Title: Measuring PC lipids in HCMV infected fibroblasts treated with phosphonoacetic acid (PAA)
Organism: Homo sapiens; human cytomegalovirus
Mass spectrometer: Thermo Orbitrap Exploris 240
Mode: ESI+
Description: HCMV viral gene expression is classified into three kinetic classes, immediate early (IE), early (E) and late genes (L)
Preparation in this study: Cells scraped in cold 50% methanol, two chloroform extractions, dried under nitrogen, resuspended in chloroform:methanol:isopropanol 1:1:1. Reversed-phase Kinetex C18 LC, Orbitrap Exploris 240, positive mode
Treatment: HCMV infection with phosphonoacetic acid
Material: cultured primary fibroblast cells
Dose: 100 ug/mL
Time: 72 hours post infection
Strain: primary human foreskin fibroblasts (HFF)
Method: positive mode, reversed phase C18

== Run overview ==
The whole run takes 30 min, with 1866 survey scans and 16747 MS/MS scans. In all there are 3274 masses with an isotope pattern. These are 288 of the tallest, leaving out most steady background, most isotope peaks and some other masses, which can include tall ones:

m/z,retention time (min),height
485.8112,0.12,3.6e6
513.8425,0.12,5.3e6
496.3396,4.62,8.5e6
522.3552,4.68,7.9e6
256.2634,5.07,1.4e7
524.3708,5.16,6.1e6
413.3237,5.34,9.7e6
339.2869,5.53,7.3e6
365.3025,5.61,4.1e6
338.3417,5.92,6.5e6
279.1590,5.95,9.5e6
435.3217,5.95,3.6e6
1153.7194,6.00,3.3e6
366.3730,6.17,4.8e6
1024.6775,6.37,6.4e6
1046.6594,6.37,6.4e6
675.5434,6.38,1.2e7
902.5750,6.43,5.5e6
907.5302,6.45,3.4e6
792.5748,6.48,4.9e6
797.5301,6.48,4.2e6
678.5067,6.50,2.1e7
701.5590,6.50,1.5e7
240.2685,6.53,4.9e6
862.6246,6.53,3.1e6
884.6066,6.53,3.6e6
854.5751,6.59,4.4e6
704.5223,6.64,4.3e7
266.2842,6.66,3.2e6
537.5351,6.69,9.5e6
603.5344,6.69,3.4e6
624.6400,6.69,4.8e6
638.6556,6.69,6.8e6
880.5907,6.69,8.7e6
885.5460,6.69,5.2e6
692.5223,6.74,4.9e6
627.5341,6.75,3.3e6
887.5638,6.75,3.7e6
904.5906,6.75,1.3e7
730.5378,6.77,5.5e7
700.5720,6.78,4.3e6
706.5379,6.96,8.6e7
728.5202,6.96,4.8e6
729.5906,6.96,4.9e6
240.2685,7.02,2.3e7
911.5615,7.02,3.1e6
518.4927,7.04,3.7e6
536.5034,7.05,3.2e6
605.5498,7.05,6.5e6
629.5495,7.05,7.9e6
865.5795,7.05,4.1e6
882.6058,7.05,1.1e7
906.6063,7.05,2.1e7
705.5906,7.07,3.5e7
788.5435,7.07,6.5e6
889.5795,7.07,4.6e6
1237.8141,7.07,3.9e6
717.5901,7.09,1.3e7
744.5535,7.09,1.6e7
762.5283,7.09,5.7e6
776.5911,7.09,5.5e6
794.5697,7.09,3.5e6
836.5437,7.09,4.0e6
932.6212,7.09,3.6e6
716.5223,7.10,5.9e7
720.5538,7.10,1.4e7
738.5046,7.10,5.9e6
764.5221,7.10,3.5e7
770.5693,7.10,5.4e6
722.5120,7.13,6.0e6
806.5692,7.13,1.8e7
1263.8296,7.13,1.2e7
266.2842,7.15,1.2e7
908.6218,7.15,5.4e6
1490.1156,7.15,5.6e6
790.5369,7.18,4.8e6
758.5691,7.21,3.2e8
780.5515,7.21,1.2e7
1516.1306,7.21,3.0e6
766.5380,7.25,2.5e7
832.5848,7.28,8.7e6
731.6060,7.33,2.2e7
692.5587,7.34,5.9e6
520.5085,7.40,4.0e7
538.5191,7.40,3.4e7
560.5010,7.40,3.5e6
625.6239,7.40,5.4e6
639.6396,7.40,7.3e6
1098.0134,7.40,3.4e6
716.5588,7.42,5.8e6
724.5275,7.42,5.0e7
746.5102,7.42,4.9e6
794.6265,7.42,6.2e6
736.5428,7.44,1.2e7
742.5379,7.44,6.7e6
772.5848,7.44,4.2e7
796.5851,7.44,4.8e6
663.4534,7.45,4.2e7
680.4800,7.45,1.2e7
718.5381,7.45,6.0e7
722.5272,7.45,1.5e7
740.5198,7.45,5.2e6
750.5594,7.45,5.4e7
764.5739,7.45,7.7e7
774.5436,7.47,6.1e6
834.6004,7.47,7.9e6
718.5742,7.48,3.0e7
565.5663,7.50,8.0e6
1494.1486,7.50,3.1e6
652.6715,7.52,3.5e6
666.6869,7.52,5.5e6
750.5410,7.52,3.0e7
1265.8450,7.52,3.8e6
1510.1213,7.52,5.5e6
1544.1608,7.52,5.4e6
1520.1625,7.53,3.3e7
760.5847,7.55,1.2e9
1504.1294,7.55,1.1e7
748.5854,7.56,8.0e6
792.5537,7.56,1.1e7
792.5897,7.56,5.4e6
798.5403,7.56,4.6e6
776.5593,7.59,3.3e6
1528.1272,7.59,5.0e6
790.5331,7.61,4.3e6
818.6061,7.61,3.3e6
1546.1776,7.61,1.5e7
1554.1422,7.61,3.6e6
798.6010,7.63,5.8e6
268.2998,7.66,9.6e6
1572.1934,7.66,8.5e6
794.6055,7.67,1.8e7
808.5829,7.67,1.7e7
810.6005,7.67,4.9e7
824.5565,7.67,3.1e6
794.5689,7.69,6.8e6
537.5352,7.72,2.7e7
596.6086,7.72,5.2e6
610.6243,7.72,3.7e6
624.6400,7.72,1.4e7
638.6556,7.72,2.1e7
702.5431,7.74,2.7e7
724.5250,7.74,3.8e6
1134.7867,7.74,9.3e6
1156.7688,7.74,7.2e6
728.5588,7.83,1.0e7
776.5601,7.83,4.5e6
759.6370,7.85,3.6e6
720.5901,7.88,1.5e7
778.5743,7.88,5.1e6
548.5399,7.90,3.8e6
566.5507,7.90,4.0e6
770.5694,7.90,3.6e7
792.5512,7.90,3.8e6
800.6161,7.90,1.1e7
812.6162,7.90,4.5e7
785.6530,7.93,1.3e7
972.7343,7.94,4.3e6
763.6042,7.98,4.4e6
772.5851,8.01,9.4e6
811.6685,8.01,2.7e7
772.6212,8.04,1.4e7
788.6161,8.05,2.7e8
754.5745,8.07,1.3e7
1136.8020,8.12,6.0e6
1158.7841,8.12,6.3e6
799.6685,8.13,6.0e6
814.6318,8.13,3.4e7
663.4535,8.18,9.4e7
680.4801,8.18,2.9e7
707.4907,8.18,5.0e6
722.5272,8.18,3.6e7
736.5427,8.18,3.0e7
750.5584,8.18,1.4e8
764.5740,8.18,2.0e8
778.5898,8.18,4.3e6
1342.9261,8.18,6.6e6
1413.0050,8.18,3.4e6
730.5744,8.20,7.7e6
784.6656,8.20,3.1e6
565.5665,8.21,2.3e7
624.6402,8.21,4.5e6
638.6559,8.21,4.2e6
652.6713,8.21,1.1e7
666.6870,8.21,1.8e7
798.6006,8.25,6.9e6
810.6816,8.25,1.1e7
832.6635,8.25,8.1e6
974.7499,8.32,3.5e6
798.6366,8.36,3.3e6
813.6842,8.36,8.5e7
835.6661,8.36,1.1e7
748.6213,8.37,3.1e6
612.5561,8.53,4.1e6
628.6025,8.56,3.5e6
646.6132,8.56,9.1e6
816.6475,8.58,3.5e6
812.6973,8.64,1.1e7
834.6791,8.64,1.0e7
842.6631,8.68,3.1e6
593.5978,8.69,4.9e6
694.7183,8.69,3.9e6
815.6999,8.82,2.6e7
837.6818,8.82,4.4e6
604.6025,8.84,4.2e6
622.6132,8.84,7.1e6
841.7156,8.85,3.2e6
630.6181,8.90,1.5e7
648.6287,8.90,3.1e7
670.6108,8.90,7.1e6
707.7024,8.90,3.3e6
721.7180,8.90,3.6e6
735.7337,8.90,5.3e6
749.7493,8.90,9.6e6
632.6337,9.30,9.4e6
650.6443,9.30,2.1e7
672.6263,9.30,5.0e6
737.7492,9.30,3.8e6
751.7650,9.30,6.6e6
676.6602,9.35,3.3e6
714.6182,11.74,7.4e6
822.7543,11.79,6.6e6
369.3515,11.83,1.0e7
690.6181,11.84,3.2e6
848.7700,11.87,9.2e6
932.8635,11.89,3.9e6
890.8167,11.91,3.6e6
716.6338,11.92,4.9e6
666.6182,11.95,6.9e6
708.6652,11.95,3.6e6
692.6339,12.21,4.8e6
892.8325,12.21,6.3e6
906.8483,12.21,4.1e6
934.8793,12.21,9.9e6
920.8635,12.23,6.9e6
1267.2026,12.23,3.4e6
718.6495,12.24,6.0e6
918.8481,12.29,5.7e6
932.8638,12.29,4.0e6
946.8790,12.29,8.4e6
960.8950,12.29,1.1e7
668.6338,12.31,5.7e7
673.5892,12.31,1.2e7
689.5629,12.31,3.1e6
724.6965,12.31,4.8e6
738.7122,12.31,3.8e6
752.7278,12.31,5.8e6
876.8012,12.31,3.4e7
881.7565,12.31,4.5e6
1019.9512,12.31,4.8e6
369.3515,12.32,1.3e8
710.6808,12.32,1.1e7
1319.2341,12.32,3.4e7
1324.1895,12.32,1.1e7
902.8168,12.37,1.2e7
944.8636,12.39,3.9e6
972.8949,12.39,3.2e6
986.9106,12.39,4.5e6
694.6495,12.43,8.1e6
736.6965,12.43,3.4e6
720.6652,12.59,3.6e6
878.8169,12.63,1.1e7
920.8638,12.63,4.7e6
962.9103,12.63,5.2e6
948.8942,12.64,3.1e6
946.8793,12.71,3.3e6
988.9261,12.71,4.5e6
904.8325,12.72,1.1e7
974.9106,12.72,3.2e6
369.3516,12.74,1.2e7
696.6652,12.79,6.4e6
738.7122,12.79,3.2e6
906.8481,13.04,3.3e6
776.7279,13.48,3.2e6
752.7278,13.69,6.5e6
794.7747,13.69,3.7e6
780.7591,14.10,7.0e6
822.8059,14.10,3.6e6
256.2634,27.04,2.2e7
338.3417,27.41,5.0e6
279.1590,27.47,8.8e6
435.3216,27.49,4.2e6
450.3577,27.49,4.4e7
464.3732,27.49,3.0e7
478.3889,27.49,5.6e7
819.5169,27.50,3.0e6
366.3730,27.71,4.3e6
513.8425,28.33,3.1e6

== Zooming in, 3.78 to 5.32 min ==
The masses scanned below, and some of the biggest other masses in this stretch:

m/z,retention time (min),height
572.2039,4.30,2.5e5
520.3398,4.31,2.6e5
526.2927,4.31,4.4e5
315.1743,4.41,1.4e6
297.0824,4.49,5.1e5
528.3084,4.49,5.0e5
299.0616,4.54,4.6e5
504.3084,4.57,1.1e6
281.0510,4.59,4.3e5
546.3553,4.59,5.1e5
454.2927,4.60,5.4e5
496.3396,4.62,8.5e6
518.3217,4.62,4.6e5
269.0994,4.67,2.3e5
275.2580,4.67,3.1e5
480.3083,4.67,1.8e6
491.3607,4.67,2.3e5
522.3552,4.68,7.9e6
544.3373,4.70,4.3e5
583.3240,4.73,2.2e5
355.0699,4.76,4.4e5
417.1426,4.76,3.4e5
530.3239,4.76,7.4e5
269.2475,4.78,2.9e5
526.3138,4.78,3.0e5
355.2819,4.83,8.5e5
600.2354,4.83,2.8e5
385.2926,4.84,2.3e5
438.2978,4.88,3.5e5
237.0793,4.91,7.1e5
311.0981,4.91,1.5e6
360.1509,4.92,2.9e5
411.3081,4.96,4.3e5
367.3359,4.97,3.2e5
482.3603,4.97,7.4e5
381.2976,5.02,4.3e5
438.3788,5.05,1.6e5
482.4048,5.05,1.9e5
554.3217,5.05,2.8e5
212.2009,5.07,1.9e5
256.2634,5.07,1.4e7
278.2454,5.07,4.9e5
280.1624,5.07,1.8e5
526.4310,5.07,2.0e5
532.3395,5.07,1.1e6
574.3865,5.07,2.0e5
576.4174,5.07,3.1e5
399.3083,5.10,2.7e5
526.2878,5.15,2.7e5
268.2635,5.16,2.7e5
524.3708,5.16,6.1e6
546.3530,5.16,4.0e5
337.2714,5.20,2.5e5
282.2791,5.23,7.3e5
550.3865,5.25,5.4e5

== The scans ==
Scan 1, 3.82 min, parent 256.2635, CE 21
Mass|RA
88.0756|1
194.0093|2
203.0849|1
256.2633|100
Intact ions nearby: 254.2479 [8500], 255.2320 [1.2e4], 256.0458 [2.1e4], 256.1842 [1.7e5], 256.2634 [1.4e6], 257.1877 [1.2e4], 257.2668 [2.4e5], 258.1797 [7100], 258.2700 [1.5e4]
The ion is C16H34NO+. A better scan would help confirm this.

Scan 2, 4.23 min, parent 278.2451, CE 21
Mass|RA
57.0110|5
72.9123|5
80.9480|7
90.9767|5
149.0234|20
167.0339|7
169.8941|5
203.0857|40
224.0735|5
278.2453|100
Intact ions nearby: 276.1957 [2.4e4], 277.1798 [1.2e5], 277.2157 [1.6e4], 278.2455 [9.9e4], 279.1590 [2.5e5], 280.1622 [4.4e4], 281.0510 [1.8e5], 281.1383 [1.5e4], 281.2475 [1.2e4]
Best ion formula, uncertain: C16H33NNaO+. Another ion of the same compound would help confirm this.

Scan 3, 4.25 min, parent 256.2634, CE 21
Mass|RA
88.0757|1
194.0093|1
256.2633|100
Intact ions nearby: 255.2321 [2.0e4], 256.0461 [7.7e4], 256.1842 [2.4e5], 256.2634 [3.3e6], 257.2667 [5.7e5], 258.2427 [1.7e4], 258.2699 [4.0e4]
The ion is C16H34NO+. A better scan would help confirm this.

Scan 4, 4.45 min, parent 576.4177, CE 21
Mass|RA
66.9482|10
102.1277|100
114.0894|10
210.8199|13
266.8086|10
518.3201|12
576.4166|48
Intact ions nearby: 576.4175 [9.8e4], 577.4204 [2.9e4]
Formula candidates: C34H59NO4P+, score 0.12.

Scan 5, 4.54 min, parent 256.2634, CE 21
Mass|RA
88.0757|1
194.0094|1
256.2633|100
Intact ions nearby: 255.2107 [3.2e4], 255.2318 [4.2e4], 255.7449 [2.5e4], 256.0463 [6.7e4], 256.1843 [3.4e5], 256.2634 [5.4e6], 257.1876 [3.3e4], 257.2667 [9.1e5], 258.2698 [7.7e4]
Best ion formula, uncertain: C16H34NO+. A better scan would help confirm this.

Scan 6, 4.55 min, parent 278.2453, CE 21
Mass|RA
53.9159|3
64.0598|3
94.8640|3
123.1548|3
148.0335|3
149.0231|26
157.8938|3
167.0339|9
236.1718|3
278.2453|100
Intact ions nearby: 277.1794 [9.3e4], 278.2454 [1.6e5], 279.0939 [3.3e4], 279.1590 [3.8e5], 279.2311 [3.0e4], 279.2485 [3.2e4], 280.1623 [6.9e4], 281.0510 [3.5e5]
The ion is C16H33NNaO+. Another ion of the same compound would help confirm this.

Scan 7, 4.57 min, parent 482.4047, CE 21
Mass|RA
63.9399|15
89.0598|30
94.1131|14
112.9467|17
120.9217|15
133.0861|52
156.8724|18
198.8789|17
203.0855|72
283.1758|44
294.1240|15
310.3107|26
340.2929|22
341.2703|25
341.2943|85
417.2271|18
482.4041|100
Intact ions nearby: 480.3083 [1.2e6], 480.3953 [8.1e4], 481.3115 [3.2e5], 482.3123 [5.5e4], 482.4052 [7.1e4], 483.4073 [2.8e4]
The ion is C25H56NO7+. A better scan would help confirm this.

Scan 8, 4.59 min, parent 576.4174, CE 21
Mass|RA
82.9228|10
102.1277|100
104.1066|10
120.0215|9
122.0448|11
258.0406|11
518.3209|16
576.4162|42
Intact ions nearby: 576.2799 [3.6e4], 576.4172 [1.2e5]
Unassigned.

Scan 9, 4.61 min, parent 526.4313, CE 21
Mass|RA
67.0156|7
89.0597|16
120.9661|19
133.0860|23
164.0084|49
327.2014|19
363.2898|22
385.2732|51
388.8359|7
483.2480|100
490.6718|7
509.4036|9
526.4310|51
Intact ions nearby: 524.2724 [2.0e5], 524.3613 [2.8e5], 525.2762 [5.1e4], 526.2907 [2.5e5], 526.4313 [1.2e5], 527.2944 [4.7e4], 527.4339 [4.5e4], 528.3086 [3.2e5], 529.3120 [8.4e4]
Likely formula C27H56O8 ([M+NH4]+, ion C27H60NO8+). The spectrum may be mixed.

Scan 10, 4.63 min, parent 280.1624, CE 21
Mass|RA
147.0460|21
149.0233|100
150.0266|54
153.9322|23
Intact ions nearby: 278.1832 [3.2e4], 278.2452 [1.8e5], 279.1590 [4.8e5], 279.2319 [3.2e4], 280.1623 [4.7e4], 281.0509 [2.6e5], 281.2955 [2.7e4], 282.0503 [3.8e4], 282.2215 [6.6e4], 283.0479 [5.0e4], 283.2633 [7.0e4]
Tentatively MEHP, CCCCC(CC)COC(=O)c1ccccc1C(=O)O (C16H22O4, [M+H]+). (p = 0.62) Likely class: Benzene and substituted derivatives. What was isolated is the M+1 isotope of that ion.

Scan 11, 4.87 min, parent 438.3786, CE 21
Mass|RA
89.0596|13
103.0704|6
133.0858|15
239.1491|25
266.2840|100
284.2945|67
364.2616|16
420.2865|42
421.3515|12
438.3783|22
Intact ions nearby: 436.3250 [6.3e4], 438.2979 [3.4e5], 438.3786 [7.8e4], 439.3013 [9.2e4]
Best ion formula, uncertain: C23H52NO6+. A better scan would help confirm this. The spectrum may be mixed.

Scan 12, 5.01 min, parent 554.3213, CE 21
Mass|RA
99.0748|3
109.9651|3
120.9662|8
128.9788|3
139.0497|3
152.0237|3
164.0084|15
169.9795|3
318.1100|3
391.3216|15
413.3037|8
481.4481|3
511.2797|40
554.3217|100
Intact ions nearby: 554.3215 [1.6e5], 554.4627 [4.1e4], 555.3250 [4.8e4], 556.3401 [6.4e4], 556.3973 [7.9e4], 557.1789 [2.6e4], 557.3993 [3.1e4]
Probably PE O-22:3, C27H50NO7P, as [M+Na]+. (p = 0.86).
Peak assignments:
- 164.0084: C2H8NNaO4P+
- 318.1100: C13H21NO6P+
- 391.3216: C25H43O3+
- 511.2797: C25H45NaO7P+ (loss of C2H5N)
- 554.3217: C27H50NNaO7P+ precursor

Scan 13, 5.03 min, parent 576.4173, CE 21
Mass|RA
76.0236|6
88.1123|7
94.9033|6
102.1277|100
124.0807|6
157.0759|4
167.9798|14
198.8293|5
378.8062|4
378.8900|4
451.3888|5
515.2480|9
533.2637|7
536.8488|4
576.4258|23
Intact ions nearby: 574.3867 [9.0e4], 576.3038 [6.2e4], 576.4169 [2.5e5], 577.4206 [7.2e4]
Not annotated.

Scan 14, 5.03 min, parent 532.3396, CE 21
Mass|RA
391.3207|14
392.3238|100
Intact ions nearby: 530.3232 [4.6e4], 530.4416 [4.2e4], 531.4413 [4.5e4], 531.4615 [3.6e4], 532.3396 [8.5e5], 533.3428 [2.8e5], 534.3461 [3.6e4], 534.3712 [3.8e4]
Elutes with scan 12, and the two masses fit one molecule, C27H50NO7P, as [M+Na]+ there and [M+H]+ here. That would make the ion C27H51NO7P+.

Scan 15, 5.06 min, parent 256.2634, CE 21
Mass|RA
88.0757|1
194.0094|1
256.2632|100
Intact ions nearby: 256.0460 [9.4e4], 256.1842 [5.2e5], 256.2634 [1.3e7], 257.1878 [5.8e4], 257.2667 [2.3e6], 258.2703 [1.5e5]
The ion is C16H34NO+. May be an in-source fragment.

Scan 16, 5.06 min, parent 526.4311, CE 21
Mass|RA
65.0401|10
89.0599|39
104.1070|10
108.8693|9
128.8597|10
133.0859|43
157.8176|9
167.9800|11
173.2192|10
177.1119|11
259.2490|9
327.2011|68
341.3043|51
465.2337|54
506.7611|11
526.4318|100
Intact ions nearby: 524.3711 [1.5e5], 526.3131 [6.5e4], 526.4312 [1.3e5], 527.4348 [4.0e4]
Best ion formula, uncertain: C27H60NO8+. A better scan would help confirm this.

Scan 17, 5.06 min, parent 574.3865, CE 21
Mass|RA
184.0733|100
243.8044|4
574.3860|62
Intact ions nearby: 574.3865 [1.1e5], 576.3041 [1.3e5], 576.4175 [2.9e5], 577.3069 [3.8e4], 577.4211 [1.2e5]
Best ion formula, uncertain: C30H57NO7P+. (p = 0.74). Likely class: Glycerophospholipids.
Peak assignments:
- 184.0733: C5H15NO4P+
- 574.3860: C30H57NO7P+ precursor

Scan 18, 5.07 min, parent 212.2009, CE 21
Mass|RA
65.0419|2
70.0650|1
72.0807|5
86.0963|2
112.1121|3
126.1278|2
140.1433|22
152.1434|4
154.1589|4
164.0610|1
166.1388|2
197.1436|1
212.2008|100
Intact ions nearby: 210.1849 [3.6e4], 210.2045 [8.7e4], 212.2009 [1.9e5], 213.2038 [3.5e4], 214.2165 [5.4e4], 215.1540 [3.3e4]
The ion is C13H26NO+. (p = 0.99).
Peak assignments:
- 70.0650: C4H8N+
- 72.0807: C4H10N+
- 86.0963: C5H12N+
- 112.1121: C7H14N+
- 126.1278: C8H16N+ (loss of C5H10O)
- 140.1433: C9H18N+ (loss of C4H8O)
- 152.1434: C10H18N+ (loss of C3H8O)
- 154.1589: C10H20N+ (loss of C3H6O)
- 212.2008: C13H26NO+ precursor

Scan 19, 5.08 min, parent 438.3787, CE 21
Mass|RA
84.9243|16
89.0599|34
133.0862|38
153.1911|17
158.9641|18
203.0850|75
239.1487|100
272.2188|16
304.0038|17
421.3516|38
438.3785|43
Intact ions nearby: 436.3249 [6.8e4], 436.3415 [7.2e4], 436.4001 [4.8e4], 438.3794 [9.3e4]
Likely formula C23H48O6 ([M+NH4]+, ion C23H52NO6+). (p = 0.95). Likely class: Organooxygen compounds.
Peak assignments:
- 239.1487: C10H23O6+
- 421.3516: C23H49O6+ (loss of NH3)
- 438.3785: C23H52NO6+ precursor
Chance of each structure for C23H48O6 [M+NH4]+:
- 2-[2-[2-[2-(2-tridecoxyethoxy)ethoxy]ethoxy]ethoxy]ethanol, CCCCCCCCCCCCCOCCOCCOCCOCCOCCO: 21%
- not listed: 79%

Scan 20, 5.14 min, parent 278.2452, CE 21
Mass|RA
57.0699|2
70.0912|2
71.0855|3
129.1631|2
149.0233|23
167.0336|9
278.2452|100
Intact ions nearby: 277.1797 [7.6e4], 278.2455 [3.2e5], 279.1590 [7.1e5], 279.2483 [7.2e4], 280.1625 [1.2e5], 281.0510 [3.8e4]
No annotation.

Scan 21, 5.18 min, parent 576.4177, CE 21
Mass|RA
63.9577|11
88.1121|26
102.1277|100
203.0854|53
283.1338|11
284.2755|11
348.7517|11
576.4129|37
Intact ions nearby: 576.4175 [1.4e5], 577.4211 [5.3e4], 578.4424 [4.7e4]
Unknown.

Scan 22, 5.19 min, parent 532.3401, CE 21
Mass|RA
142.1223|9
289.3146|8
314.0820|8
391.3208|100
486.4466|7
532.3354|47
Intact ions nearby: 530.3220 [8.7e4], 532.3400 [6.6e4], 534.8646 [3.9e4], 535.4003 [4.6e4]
Elutes with scan 12, and the two masses fit one molecule, C27H50NO7P, as [M+Na]+ there and [M+H]+ here. Fragments are those of a lysophosphatidylethanolamine. Mass fits LPE 22:3, C27H50NO7P, as [M+H]+.
Peak assignments:
- 142.1223: C8H16NO+
- 391.3208: C25H43O3+
- 532.3354: C27H51NO7P+ precursor

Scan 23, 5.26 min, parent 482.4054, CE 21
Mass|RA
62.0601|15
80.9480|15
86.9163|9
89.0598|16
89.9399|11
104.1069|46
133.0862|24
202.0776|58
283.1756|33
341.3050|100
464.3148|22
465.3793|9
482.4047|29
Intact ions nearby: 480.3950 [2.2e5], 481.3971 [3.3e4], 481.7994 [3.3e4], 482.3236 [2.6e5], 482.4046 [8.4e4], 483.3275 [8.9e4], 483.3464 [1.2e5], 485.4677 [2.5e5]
Best ion formula, uncertain: C25H56NO7+. This spectrum alone may not be enough to confirm it. The spectrum may be mixed.

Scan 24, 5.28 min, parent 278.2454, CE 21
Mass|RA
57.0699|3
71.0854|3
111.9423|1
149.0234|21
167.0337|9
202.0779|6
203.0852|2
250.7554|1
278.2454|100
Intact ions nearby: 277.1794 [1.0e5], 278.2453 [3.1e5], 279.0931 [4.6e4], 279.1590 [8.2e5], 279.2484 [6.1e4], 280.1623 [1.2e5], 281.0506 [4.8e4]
No confident match or formula.

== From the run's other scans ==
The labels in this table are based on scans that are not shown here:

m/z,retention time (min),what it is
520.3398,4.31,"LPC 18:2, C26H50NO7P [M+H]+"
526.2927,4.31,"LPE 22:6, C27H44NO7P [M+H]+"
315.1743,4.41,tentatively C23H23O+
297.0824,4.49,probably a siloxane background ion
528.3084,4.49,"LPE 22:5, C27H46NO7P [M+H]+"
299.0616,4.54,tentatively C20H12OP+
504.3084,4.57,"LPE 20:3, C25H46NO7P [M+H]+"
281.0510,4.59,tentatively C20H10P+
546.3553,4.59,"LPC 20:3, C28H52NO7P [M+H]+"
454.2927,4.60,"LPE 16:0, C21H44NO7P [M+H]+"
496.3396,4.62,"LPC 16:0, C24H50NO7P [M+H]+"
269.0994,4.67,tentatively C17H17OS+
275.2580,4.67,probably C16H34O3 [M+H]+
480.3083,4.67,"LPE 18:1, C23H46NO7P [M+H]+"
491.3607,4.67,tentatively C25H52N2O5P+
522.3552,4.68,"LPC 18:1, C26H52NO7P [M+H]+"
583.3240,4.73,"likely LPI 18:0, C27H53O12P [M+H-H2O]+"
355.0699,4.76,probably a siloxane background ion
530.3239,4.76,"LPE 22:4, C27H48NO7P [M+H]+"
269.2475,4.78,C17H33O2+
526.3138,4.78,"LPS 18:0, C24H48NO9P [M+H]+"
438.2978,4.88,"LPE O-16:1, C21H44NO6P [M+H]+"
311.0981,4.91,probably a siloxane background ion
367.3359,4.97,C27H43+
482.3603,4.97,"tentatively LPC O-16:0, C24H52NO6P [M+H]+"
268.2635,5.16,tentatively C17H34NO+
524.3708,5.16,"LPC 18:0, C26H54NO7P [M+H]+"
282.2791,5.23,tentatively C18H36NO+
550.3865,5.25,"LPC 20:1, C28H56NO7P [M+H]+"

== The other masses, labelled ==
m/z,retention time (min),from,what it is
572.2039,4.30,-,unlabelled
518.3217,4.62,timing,probably [M+Na]+ of the molecule that gives 496.3396 (LPC 16:0)
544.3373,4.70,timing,probably [M+Na]+ of the molecule that gives 522.3552 (LPC 18:1)
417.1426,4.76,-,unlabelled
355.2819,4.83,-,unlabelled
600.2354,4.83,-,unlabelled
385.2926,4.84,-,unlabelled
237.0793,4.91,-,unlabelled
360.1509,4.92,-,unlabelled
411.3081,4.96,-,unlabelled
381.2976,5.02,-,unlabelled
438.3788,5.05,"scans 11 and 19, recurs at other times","probably C23H48O6 [M+NH4]+ (perhaps background, or a peak's tail)"
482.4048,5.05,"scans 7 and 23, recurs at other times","probably C25H56NO7+ (perhaps background, or a peak's tail)"
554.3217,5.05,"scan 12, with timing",probably [M+Na]+ of the molecule that gives 532.3395 (LPE 22:3)
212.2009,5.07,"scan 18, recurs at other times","C13H26NO+ (perhaps background, or a peak's tail)"
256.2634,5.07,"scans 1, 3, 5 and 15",probably C16H34NO+
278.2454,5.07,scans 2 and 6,tentatively C16H33NNaO+
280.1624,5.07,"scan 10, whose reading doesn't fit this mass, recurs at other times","unlabelled (perhaps background, or a peak's tail)"
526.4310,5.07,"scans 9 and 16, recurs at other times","probably C27H56O8 [M+NH4]+ (the spectrum may be mixed) (perhaps background, or a peak's tail)"
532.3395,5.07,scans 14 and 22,"LPE 22:3, C27H50NO7P [M+H]+"
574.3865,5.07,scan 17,tentatively C30H57NO7P+
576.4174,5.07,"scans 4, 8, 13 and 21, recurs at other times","unlabelled (perhaps background, or a peak's tail)"
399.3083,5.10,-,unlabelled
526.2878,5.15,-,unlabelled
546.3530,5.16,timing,probably [M+Na]+ of the molecule that gives 524.3708 (LPC 18:0)
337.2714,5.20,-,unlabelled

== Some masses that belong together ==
- At 4.62 min, 2 masses probably come from one molecule, LPC 16:0 (C24H50NO7P): 496.3396 [M+H]+ and 518.3217 [M+Na]+.
- At 4.68 min, 2 masses probably come from one molecule, LPC 18:1 (C26H52NO7P): 522.3552 [M+H]+ and 544.3373 [M+Na]+.
- At 5.07 min, 2 masses probably come from one molecule, LPE 22:3 (C27H50NO7P): 532.3395 [M+H]+ and 554.3217 [M+Na]+.
- At 5.16 min, 2 masses probably come from one molecule, LPC 18:0 (C26H54NO7P): 524.3708 [M+H]+ and 546.3530 [M+Na]+.